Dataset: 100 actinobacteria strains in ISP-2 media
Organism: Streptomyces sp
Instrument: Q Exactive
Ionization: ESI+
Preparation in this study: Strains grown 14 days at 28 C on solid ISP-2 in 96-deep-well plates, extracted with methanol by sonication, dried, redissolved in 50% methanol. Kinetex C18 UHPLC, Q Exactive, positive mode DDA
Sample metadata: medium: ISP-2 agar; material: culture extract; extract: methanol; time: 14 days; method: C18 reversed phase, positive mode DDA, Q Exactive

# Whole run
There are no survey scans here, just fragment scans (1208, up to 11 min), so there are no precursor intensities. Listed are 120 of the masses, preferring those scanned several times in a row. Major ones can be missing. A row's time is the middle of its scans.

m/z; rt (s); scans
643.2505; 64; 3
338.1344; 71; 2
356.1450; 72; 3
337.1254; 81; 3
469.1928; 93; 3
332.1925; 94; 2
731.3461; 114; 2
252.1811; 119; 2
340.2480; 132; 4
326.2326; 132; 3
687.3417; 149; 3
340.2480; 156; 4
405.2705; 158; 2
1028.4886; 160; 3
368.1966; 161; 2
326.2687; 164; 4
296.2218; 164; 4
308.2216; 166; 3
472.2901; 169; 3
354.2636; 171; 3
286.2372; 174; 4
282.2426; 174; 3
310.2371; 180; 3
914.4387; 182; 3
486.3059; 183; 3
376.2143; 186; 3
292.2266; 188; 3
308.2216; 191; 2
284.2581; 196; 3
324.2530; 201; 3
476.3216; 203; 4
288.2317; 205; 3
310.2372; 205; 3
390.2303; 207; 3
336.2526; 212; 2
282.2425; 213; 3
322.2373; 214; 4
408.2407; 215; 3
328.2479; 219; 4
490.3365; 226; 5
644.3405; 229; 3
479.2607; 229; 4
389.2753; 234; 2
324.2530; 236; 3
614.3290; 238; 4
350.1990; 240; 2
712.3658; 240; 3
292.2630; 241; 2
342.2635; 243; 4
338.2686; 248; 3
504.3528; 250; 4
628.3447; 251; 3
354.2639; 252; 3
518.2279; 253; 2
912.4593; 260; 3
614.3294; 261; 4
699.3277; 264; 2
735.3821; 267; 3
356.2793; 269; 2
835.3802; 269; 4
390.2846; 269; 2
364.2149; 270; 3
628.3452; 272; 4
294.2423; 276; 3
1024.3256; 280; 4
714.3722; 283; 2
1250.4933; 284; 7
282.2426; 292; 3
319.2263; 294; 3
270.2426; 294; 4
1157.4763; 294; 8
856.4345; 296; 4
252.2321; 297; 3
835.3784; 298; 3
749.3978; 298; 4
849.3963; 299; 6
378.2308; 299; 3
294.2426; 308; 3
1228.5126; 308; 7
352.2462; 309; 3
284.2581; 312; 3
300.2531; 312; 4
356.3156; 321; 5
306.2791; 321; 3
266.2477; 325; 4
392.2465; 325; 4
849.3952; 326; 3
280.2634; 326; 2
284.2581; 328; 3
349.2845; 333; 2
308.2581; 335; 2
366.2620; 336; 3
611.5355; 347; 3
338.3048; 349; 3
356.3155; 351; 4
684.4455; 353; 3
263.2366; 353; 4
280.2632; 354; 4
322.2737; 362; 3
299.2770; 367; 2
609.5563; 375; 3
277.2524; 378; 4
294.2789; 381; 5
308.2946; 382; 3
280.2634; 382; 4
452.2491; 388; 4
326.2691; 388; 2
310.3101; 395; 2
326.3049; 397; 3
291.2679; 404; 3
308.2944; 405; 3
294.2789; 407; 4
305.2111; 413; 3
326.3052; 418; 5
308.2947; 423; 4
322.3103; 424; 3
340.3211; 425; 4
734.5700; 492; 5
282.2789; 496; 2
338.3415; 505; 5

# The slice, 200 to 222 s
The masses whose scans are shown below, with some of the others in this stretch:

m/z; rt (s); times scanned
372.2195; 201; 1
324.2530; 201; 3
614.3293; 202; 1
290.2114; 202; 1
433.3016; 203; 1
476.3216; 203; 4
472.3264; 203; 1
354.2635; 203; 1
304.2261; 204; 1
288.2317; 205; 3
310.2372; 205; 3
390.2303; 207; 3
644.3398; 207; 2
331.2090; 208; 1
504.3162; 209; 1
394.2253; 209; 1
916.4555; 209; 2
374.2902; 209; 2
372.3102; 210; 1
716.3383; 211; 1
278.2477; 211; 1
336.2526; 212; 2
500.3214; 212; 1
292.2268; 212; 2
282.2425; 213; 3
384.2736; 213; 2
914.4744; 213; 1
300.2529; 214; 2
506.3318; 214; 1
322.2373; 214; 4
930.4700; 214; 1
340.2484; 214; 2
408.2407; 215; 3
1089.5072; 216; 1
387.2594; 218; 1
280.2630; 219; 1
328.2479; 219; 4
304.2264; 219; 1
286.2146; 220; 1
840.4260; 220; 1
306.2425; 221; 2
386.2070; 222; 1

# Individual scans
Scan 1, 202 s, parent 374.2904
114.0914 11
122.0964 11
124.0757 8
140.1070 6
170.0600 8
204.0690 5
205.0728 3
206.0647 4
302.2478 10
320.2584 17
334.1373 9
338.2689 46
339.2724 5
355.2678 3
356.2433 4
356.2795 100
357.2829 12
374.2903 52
Likely formula C20H39NO5 ([M+H]+, ion C20H40NO5+).
Peak formulas, by exact mass:
  m/z 114.0914 C6H12NO+
  m/z 122.0964 C8H12N+
  m/z 124.0757 C7H10NO+
  m/z 140.1070 C8H14NO+
  m/z 302.2478 C20H32NO+
  m/z 320.2584 C20H34NO2+
  m/z 338.2689 C20H36NO3+
  m/z 356.2795 C20H38NO4+
  m/z 374.2903 precursor

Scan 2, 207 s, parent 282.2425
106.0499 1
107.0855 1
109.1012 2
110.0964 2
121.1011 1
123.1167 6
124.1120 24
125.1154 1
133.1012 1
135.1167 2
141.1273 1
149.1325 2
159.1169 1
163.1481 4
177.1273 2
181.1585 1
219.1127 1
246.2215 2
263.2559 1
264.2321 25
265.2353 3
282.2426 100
Composition C17H32NO2+; not identified further.
Peak formulas, by exact mass:
  m/z 107.0855 C8H11+
  m/z 109.1012 C8H13+
  m/z 110.0964 C7H12N+
  m/z 121.1011 C9H13+
  m/z 123.1167 C9H15+
  m/z 124.1120 C8H14N+
  m/z 135.1167 C10H15+
  m/z 141.1273 C9H17O+
  m/z 149.1325 C11H17+
  m/z 163.1481 C12H19+
  m/z 181.1585 C12H21O+
  m/z 246.2215 C17H28N+
  m/z 264.2321 C17H30NO+
  m/z 282.2426 precursor

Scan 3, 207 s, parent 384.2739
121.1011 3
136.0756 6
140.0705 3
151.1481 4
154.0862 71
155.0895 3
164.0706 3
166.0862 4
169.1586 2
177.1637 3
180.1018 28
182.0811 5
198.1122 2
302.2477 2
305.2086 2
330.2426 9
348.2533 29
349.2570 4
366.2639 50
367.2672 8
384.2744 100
Likely formula C21H37NO5 ([M+H]+, ion C21H38NO5+).
Peak formulas, by exact mass:
  m/z 136.0756 C8H10NO+
  m/z 140.0705 C7H10NO2+
  m/z 151.1481 C11H19+
  m/z 154.0862 C8H12NO2+
  m/z 166.0862 C9H12NO2+
  m/z 180.1018 C10H14NO2+
  m/z 182.0811 C9H12NO3+
  m/z 330.2426 C21H32NO2+
  m/z 348.2533 C21H34NO3+
  m/z 366.2639 C21H36NO4+
  m/z 384.2744 precursor

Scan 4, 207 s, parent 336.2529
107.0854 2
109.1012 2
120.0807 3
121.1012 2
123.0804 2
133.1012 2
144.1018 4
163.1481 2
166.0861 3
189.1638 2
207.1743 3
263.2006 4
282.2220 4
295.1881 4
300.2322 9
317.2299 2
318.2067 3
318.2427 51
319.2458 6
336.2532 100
Composition C20H34NO3+; not identified further.
Peak formulas, by exact mass:
  m/z 109.1012 C8H13+
  m/z 120.0807 C8H10N+
  m/z 123.0804 C8H11O+
  m/z 144.1018 C7H14NO2+
  m/z 166.0861 C9H12NO2+
  m/z 207.1743 C14H23O+
  m/z 263.2006 C17H27O2+
  m/z 282.2220 C20H28N+
  m/z 300.2322 C20H30NO+
  m/z 318.2427 C20H32NO2+
  m/z 336.2532 precursor

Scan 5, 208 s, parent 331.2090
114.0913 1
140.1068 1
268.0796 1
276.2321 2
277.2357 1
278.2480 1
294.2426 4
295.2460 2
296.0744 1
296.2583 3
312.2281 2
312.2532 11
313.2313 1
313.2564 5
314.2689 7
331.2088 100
Composition C15H32NaO6+; not identified further. Another ion of the same compound would help confirm this.

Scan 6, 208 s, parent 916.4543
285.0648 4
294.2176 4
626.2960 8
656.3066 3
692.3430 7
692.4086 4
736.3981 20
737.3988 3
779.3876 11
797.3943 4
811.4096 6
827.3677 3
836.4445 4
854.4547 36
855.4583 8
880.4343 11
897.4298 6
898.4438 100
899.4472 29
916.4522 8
Neutral losses: H2O to 898.4438, 2 H2O to 880.4343. No confident formula. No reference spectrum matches.

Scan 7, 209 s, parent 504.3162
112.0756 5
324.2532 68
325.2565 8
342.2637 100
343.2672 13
Ion formula probably C25H46NO9+.
Peak formulas, by exact mass:
  m/z 112.0756 C6H10NO+
  m/z 324.2532 C19H34NO3+
  m/z 342.2637 C19H36NO4+

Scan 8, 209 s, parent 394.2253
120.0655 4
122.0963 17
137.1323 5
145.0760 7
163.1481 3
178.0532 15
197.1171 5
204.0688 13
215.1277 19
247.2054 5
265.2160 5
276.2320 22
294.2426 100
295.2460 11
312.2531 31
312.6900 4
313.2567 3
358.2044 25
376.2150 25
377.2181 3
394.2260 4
Neutral losses: H2O to 376.2150, 2 H2O to 358.2044. Low-mass fragments fit 145.0760 C9H9N2+, 137.1323 C10H17+, 122.0963 C8H12N+. Ranked ion formulas (unconfirmed): C18H36NO6S+ 0.46. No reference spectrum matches.

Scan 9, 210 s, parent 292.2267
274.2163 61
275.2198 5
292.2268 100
Composition C18H30NO2+; not identified further.
Peak formulas, by exact mass:
  m/z 274.2163 C18H28NO+
  m/z 292.2268 precursor

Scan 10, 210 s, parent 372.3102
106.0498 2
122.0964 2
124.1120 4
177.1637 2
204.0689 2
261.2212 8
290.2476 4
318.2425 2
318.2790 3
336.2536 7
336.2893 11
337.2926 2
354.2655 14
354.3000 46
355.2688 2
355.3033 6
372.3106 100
Composition C21H42NO4+; not identified further.
Peak formulas, by exact mass:
  m/z 106.0498 C3H8NO3+
  m/z 122.0964 C8H12N+
  m/z 124.1120 C8H14N+
  m/z 261.2212 C18H29O+
  m/z 290.2476 C19H32NO+
  m/z 318.2790 C21H36NO+
  m/z 336.2893 C21H38NO2+
  m/z 354.3000 C21H40NO3+
  m/z 372.3106 precursor

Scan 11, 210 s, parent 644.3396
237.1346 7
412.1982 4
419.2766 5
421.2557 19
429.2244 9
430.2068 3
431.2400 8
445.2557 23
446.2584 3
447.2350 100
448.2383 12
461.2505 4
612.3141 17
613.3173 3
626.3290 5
Neutral losses: CH4O to 612.3141. Ranked ion formulas (unconfirmed): C30H50N3O12+ 0.24. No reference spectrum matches.

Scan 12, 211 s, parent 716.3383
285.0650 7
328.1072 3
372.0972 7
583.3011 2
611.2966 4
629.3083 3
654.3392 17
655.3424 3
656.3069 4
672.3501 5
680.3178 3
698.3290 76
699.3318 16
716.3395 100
Neutral losses: H2O to 698.3290. No confident formula. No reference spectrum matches.

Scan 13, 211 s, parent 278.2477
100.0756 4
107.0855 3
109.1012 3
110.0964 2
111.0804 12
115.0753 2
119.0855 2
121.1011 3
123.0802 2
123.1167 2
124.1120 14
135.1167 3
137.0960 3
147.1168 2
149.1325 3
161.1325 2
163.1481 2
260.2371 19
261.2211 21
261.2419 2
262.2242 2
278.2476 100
Composition C18H32NO+; not identified further.
Peak formulas, by exact mass:
  m/z 100.0756 C5H10NO+
  m/z 107.0855 C8H11+
  m/z 109.1012 C8H13+
  m/z 110.0964 C7H12N+
  m/z 111.0804 C7H11O+
  m/z 119.0855 C9H11+
  m/z 121.1011 C9H13+
  m/z 123.0802 C8H11O+
  m/z 123.1167 C9H15+
  m/z 124.1120 C8H14N+
  m/z 135.1167 C10H15+
  m/z 137.0960 C9H13O+
  m/z 147.1168 C11H15+
  m/z 149.1325 C11H17+
  m/z 161.1325 C12H17+
  m/z 163.1481 C12H19+
  m/z 260.2371 C18H30N+
  m/z 261.2211 C18H29O+
  m/z 278.2476 precursor

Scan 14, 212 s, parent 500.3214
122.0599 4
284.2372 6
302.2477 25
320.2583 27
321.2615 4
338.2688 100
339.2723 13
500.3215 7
Ion formula probably C26H46NO8+.
Peak formulas, by exact mass:
  m/z 122.0599 C7H8NO+
  m/z 302.2477 C20H32NO+
  m/z 320.2583 C20H34NO2+
  m/z 338.2688 C20H36NO3+
  m/z 500.3215 precursor

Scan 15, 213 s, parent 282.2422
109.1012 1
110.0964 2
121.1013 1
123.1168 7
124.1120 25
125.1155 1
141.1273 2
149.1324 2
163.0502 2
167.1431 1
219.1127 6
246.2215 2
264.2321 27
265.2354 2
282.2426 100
Composition C17H32NO2+; not identified further.
Peak formulas, by exact mass:
  m/z 110.0964 C7H12N+
  m/z 123.1168 C9H15+
  m/z 124.1120 C8H14N+
  m/z 141.1273 C9H17O+
  m/z 149.1324 C11H17+
  m/z 246.2215 C17H28N+
  m/z 264.2321 C17H30NO+
  m/z 282.2426 precursor

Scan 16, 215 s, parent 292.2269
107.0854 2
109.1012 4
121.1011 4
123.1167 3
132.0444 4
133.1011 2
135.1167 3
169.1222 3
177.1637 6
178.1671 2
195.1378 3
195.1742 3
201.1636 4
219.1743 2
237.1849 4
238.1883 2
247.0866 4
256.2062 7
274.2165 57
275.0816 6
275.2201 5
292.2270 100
Composition C18H30NO2+; not identified further.
Peak formulas, by exact mass:
  m/z 109.1012 C8H13+
  m/z 121.1011 C9H13+
  m/z 123.1167 C9H15+
  m/z 132.0444 C8H6NO+
  m/z 135.1167 C10H15+
  m/z 169.1222 C10H17O2+
  m/z 177.1637 C13H21+
  m/z 195.1378 C12H19O2+
  m/z 195.1742 C13H23O+
  m/z 201.1636 C15H21+
  m/z 237.1849 C15H25O2+
  m/z 256.2062 C18H26N+
  m/z 274.2165 C18H28NO+
  m/z 292.2270 precursor

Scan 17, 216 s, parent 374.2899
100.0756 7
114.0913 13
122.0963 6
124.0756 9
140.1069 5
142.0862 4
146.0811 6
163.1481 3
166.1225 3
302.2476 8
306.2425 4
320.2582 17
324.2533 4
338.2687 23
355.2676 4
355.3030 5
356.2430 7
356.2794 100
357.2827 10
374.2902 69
Likely formula C20H39NO5 ([M+H]+, ion C20H40NO5+).
Peak formulas, by exact mass:
  m/z 100.0756 C5H10NO+
  m/z 114.0913 C6H12NO+
  m/z 122.0963 C8H12N+
  m/z 124.0756 C7H10NO+
  m/z 140.1069 C8H14NO+
  m/z 146.0811 C6H12NO3+
  m/z 302.2476 C20H32NO+
  m/z 306.2425 C19H32NO2+
  m/z 320.2582 C20H34NO2+
  m/z 324.2533 C19H34NO3+
  m/z 338.2687 C20H36NO3+
  m/z 356.2794 C20H38NO4+
  m/z 374.2902 precursor

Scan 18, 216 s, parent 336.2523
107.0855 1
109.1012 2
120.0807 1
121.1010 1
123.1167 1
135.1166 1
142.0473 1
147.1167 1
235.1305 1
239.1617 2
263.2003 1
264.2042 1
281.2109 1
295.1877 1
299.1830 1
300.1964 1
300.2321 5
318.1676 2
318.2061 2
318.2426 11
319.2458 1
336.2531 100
Composition C18H35NNaO3+; not identified further. Another ion of the same compound would help confirm this.

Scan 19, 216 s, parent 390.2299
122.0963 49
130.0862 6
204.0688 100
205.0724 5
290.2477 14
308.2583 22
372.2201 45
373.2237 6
Neutral losses: H2O to 372.2201. Ranked ion formulas (unconfirmed): C19H36NO5S+ 0.78. Top candidate: [M+H]+ of C19H35NO5S. Under C19H36NO5S+: peaks explained: 372.2201 C19H34NO4S+, 308.2583 C19H34NO2+, 290.2477 C19H32NO+, 204.0688 C8H14NO3S+, 130.0862 C6H12NO2+, 122.0963 C8H12N+. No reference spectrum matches.

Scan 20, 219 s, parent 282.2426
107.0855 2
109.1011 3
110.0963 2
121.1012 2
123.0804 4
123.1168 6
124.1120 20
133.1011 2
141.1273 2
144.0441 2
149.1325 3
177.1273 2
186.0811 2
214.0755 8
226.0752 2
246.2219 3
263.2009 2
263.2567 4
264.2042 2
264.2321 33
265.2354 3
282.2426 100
Composition C17H32NO2+; not identified further.
Peak formulas, by exact mass:
  m/z 107.0855 C8H11+
  m/z 109.1011 C8H13+
  m/z 110.0963 C7H12N+
  m/z 121.1012 C9H13+
  m/z 123.0804 C8H11O+
  m/z 123.1168 C9H15+
  m/z 124.1120 C8H14N+
  m/z 133.1011 C10H13+
  m/z 141.1273 C9H17O+
  m/z 149.1325 C11H17+
  m/z 246.2219 C17H28N+
  m/z 264.2321 C17H30NO+
  m/z 282.2426 precursor

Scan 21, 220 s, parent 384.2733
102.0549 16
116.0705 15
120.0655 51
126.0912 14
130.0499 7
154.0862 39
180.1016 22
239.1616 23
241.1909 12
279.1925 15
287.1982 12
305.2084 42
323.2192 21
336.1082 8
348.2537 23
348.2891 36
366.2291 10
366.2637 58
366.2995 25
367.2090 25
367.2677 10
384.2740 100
Ion formula probably C21H38NO5+.
Peak formulas, by exact mass:
  m/z 102.0549 C4H8NO2+
  m/z 116.0705 C5H10NO2+
  m/z 120.0655 C4H10NO3+
  m/z 126.0912 C7H12NO+
  m/z 130.0499 C5H8NO3+
  m/z 154.0862 C8H12NO2+
  m/z 180.1016 C10H14NO2+
  m/z 348.2537 C21H34NO3+
  m/z 366.2637 C21H36NO4+
  m/z 384.2740 precursor

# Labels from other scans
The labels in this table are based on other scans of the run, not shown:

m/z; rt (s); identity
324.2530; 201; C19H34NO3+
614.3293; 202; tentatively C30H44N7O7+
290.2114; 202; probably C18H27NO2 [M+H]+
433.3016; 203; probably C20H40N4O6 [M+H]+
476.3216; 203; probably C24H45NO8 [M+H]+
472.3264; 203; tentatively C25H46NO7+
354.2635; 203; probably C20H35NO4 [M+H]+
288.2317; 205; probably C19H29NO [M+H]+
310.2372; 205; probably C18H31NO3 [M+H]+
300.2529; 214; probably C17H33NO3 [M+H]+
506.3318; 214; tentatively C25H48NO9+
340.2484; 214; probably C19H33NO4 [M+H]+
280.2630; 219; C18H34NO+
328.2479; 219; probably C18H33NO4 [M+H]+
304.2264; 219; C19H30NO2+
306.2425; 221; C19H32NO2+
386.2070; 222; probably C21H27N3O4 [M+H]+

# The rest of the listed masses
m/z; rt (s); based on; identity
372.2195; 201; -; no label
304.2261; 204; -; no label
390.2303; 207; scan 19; no label
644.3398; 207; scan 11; no label
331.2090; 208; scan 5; probably C15H32NaO6+
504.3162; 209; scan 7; tentatively C25H46NO9+
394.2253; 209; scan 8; no label
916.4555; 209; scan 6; no label
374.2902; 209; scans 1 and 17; probably C20H39NO5 [M+H]+
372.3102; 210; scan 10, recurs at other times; C21H42NO4+ (perhaps background, or a peak's tail)
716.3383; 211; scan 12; no label
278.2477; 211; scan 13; C18H32NO+
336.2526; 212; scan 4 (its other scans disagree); C20H34NO3+
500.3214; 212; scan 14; tentatively C26H46NO8+
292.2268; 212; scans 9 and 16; C18H30NO2+
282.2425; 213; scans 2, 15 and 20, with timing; probably [M+H-H2O]+ of the molecule that gives 300.2529 (C17H33NO3)
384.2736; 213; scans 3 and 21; probably C21H37NO5 [M+H]+
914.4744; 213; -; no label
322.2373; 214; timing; probably [M+H-H2O]+ of the molecule that gives 340.2484 (C19H33NO4)
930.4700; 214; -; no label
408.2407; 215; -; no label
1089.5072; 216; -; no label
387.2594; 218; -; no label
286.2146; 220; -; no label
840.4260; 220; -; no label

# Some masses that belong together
- At 214 s, 2 masses probably come from one molecule, C17H33NO3: 300.2529 [M+H]+ and 282.2425 [M+H-H2O]+.
- At 214 s, 2 masses probably come from one molecule, C19H33NO4: 340.2484 [M+H]+ and 322.2373 [M+H-H2O]+.